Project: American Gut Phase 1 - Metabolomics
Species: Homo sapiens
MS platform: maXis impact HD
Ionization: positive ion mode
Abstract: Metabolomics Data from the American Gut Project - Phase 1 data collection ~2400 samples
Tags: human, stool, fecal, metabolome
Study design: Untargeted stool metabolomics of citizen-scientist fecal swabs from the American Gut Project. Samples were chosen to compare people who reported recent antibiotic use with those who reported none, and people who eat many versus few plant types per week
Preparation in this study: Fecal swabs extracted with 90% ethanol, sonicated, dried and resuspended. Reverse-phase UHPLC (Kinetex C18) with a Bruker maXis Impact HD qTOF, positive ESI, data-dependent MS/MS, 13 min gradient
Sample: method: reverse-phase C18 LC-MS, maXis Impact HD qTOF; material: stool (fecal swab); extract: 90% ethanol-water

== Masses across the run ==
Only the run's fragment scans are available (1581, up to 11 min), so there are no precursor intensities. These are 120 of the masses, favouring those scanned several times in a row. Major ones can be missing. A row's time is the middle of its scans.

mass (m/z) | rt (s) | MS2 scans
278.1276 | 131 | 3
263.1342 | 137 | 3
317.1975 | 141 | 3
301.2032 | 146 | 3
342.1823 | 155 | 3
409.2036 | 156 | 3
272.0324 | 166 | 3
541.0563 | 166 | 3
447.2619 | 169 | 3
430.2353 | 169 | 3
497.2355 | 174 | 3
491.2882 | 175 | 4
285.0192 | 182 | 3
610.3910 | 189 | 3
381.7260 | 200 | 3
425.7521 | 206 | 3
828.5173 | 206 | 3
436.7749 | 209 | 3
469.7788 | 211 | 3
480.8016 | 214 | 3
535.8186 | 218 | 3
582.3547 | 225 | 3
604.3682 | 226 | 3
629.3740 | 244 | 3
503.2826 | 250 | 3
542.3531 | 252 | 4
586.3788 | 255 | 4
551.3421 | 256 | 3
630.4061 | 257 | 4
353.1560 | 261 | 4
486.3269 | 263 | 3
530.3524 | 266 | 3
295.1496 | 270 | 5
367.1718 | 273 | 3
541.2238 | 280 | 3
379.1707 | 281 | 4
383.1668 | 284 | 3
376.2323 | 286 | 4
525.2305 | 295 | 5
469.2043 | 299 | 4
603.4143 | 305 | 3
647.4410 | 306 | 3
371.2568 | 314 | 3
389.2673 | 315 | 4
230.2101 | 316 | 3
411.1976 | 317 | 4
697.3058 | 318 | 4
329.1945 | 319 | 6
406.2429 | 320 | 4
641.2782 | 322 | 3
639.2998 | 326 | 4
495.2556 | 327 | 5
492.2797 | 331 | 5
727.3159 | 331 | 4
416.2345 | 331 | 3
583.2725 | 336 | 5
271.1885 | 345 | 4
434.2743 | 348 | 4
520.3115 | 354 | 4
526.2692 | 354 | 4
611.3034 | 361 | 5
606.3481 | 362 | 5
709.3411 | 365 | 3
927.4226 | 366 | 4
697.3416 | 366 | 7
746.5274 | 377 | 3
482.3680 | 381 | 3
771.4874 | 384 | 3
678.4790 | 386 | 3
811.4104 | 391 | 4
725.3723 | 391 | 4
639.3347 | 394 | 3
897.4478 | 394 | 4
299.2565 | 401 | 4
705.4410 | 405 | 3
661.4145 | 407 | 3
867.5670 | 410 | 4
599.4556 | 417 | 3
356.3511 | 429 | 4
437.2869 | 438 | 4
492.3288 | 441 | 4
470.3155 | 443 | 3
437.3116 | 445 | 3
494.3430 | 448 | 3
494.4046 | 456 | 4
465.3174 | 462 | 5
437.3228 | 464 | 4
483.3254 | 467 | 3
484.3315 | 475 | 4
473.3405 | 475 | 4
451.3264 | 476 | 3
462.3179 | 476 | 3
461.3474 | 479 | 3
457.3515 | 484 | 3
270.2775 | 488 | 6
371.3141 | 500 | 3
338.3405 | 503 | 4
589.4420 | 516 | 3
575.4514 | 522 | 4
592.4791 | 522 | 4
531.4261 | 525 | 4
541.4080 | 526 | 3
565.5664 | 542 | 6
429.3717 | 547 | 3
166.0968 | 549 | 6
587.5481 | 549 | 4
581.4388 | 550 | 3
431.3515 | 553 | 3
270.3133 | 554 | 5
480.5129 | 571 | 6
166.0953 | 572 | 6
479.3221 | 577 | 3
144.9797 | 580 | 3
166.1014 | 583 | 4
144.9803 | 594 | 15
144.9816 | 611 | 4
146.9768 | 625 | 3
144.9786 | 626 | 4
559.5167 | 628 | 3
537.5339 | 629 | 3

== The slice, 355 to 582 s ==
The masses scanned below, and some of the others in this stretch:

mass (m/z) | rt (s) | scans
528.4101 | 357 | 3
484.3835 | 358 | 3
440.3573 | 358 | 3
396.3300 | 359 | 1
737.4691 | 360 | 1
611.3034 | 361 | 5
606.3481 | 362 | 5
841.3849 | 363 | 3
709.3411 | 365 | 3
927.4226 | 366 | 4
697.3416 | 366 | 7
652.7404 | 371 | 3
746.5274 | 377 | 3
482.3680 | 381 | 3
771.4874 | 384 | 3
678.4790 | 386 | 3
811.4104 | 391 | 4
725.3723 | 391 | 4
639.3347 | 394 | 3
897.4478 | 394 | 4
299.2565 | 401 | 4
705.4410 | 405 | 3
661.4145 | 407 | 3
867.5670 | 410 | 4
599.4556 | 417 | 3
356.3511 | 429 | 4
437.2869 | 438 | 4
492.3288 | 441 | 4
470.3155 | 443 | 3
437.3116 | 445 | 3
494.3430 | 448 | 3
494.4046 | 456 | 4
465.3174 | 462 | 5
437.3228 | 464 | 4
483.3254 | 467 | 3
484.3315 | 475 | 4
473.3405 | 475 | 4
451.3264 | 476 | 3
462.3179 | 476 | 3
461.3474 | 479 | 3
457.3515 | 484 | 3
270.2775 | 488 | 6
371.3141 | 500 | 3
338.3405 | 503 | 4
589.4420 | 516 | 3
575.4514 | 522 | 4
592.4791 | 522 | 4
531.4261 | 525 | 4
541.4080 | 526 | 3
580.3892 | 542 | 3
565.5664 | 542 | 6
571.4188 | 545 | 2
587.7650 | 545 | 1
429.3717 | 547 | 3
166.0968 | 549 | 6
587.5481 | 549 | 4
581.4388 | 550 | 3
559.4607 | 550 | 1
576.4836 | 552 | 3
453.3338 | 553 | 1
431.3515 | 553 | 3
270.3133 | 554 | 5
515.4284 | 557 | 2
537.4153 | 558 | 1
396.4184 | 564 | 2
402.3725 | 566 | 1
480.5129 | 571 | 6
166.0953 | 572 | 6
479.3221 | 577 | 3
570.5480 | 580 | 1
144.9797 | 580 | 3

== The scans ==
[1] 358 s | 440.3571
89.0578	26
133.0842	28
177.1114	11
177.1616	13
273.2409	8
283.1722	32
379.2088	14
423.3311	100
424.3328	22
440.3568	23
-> Composition C22H50NO7+; not identified further. This scan alone may not settle the call.

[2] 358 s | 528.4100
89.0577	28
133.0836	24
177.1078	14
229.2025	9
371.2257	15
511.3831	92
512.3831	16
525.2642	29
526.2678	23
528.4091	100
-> C26H58NO9+; most likely C26H54O9 as [M+NH4]+. No structure assigned.

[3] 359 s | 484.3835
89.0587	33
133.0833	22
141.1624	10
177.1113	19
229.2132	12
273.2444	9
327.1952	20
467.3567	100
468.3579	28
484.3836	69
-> Ion formula probably C24H54NO8+. This scan alone may not settle the call.
Possible structures for C24H50O8 [M+NH4]+ (probability): CCCCCCCCCCOCCOCCOCCOCCOCCOCCOCCO: 30%; CCCCCCC(CCC)OCCOCCOCCOCCOCCOCCOCCO: 3%; not listed: 67%
Fragment ions: 89.0587 = C4H9O2+; 467.3567 = C24H51O8+ (NH3 lost); 484.3836 = C24H54NO8+ (precursor)

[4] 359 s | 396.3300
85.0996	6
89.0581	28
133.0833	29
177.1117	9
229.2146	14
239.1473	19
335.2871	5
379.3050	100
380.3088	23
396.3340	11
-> C20H46NO6+; most likely C20H42O6 as [M+NH4]+. No structure assigned. This scan alone may not settle the call.
Possible structures for C20H42O6 [M+NH4]+ (probability): 2-[2-[2-[2-(2-decoxyethoxy)ethoxy]ethoxy]ethoxy]ethanol, CCCCCCCCCCOCCOCCOCCOCCOCCO: 45%; CCCCC(C)CCCCOCCOCCOCCOCCOCCO: 5%; CCCCCC(CCC)COCCOCCOCCOCCOCCO: 3%; not listed: 47%
Fragment ions: 239.1473 = C10H23O6+ (C10H23N lost); 379.3050 = C20H43O6+ (NH3 lost); 396.3340 = C20H46NO6+ (precursor)

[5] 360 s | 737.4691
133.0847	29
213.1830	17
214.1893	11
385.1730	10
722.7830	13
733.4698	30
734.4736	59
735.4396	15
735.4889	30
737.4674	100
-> No confident formula. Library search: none.

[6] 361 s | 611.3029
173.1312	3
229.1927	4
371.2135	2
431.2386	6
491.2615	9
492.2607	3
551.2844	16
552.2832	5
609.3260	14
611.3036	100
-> Ion formula probably C29H48NaO12+. This scan alone may not settle the call.
Fragment ions: 173.1312 = C13H17+; 431.2386 = C23H36NaO6+ (C6H12O6 lost); 611.3036 = C29H48NaO12+ (precursor)

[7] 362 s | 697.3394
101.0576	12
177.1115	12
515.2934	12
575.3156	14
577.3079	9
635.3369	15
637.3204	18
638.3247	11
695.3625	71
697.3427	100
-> Ion formula probably C33H54NaO14+. This scan alone may not settle the call.

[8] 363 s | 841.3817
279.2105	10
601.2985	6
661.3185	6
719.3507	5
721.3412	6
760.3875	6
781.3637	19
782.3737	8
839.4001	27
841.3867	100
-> Ion formula probably C39H62NaO18+. Another ion of the same compound would help confirm this.
Fragment ions: 279.2105 = C21H27+; 601.2985 = C31H46NaO10+; 661.3185 = C33H50NaO12+ (C6H12O6 lost); 719.3507 = C34H55O16+ (C5H7NaO2 lost); 782.3737 = C39H58O16+•; 841.3867 = C39H62NaO18+ (precursor)

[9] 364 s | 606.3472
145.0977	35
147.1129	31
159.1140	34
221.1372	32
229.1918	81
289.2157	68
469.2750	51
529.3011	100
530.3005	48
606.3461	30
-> Ion formula probably C29H52NO12+. This scan alone may not settle the call.

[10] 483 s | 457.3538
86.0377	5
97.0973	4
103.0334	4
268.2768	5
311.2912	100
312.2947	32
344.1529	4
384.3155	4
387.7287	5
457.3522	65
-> Ion formula probably C26H49O6+. This scan alone may not settle the call. Much of the strong signal is not assigned to this ion.

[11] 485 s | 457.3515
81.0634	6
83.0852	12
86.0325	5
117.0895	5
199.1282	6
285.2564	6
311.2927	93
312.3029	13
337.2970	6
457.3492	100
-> Ion formula probably C26H49O6+. This scan alone may not settle the call.
Fragment ions: 83.0852 = C6H11+; 311.2927 = C20H39O2+ (C6H10O4 lost); 457.3492 = C26H49O6+ (precursor)

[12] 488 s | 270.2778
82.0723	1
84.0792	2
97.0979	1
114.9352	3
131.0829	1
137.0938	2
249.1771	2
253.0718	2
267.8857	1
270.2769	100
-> Ion formula probably C17H36NO+. This scan alone may not settle the call.

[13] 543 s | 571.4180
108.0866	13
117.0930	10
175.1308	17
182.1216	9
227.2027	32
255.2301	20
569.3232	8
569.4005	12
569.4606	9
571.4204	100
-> Ion formula probably C30H60NaO8+.

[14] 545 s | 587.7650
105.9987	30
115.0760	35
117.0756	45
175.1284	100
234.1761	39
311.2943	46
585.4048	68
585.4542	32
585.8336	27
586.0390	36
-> Small ions: 115.0760 C6H11O2+. No confident formula. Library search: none.

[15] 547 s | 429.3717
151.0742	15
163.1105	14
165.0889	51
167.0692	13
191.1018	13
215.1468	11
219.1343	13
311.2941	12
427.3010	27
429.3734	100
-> Ion formula probably C29H49O2+.

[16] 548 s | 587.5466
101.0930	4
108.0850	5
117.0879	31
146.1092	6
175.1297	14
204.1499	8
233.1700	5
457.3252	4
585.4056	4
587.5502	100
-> Ion formula probably C36H72N2NaO2+. Another ion of the same compound would help confirm this.

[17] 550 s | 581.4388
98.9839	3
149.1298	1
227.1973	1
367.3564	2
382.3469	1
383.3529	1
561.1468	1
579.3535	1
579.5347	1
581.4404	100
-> Ion formula probably C32H62NaO7+. Another ion of the same compound would help confirm this.

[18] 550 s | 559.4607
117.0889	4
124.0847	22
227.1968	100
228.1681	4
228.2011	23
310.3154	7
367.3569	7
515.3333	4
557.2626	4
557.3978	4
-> Ion formula probably C32H63O7+. This scan alone may not settle the call. Much of the strong signal is not assigned to this ion.

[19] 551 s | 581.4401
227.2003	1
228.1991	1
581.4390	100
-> Ion formula probably C32H62NaO7+. Another ion of the same compound would help confirm this.
Fragment ions: 227.2003 = C14H27O2+; 581.4390 = C32H62NaO7+ (precursor)

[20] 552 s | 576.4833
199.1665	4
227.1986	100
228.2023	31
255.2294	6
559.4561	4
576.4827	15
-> Composition C32H66NO7+; not identified further. Another ion of the same compound would help confirm this.

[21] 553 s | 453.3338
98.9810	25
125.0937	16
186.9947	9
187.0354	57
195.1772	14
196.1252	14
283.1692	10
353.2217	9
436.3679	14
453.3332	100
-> Ion formula probably C30H45O3+. This scan alone may not settle the call.

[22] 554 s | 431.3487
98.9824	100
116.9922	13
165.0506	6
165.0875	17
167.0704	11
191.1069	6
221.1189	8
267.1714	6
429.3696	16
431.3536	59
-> Ion formula probably C28H47O3+. This scan alone may not settle the call. Much of the strong signal is not assigned to this ion.

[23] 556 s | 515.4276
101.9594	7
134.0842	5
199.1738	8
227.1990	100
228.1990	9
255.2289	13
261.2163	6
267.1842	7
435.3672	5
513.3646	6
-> C30H59O6+; most likely C30H58O6 as [M+H]+. No structure assigned. This scan alone may not settle the call.
Possible structures for C30H58O6 [M+H]+ (probability): 2-[2-(2-dodecanoyloxyethoxy)ethoxy]ethyl dodecanoate, CCCCCCCCCCCC(=O)OCCOCCOCCOC(=O)CCCCCCCCCCC: 36%; not listed: 64%
Fragment ions: 227.1990 = C14H27O2+; 435.3672 = C24H51O6+ (C6H8 lost)

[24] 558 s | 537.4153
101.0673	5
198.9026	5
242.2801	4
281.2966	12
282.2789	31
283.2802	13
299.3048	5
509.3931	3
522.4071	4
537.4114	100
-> Ion formula probably C30H58NaO6+. Another ion of the same compound would help confirm this.

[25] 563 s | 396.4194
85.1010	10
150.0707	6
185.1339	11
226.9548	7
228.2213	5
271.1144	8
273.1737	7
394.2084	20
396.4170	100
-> Ion formula probably C26H54NO+. This scan alone may not settle the call.

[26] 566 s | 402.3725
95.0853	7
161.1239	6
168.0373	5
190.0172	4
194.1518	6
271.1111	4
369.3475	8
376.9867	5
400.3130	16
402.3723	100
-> Ion formula probably C27H48NO+. This scan alone may not settle the call.

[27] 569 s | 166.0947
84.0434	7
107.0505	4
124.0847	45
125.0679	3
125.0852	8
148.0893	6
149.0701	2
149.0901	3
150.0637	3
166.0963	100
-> Losses from the precursor: C2H2O to 124.0847. Small ions: 84.0434 C4H6NO+. Tentative formulas, best first: C6H13N3NaO+ 0.16. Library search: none.

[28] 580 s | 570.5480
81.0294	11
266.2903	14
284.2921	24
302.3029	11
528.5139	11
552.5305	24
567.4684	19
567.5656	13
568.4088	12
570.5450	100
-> Composition C35H72NO4+; not identified further. This scan alone may not settle the call.

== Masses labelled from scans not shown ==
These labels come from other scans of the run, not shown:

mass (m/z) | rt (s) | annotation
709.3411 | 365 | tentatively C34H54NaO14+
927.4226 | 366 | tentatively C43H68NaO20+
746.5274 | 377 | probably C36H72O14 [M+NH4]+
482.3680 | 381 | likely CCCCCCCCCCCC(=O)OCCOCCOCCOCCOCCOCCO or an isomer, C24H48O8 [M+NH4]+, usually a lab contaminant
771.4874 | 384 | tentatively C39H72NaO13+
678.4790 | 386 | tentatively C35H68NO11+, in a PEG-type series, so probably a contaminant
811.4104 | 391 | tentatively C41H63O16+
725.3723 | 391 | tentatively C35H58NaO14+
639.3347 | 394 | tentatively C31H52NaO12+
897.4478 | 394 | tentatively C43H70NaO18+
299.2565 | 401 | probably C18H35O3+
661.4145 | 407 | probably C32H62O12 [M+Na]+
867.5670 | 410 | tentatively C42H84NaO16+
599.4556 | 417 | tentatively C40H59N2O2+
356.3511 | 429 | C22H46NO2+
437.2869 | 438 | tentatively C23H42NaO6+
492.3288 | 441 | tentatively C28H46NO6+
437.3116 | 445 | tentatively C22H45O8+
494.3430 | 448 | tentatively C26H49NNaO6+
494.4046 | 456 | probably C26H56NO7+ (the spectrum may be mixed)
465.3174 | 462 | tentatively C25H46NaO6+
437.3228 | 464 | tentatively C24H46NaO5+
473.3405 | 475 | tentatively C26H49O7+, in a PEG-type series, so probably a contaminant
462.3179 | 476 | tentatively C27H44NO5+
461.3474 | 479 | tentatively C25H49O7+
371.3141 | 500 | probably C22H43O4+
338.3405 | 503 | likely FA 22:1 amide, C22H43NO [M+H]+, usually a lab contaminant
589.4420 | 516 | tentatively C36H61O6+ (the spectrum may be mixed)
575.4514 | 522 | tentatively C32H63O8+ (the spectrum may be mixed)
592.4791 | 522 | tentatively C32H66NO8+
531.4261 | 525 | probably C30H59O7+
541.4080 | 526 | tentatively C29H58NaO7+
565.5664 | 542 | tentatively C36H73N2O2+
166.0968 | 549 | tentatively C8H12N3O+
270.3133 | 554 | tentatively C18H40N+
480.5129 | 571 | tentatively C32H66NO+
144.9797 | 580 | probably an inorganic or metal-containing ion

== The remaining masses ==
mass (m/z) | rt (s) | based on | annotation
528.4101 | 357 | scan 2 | probably C26H54O9 [M+NH4]+
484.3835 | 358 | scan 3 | tentatively C24H54NO8+
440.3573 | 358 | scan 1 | probably C22H50NO7+
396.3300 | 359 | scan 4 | probably C20H42O6 [M+NH4]+
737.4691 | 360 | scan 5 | unknown
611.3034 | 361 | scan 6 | tentatively C29H48NaO12+
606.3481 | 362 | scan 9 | tentatively C29H52NO12+
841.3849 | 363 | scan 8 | tentatively C39H62NaO18+
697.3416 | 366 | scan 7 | tentatively C33H54NaO14+
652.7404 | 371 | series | probably an ethoxylated polymer, one of a series 44.026 Da apart in neutral mass
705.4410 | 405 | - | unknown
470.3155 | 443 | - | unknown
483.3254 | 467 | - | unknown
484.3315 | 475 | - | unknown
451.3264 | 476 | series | probably an ethoxylated polymer, one of a series 44.026 Da apart in neutral mass
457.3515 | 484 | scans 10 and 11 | tentatively C26H49O6+ (the spectrum may be mixed)
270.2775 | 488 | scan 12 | tentatively C17H36NO+
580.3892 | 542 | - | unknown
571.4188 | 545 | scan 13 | tentatively C30H60NaO8+
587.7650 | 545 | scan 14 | unknown
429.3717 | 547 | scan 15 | tentatively C29H49O2+
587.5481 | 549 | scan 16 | tentatively C36H72N2NaO2+
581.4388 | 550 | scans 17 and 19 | tentatively C32H62NaO7+
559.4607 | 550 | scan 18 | tentatively C32H63O7+ (the spectrum may be mixed)
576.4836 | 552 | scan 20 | probably C32H66NO7+
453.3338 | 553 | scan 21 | tentatively C30H45O3+
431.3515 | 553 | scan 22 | tentatively C28H47O3+ (the spectrum may be mixed)
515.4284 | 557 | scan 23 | probably C30H58O6 [M+H]+
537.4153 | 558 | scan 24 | tentatively C30H58NaO6+
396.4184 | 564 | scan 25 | tentatively C26H54NO+
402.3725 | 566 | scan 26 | tentatively C27H48NO+
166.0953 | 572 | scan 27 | unknown
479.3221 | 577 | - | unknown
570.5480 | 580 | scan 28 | probably C35H72NO4+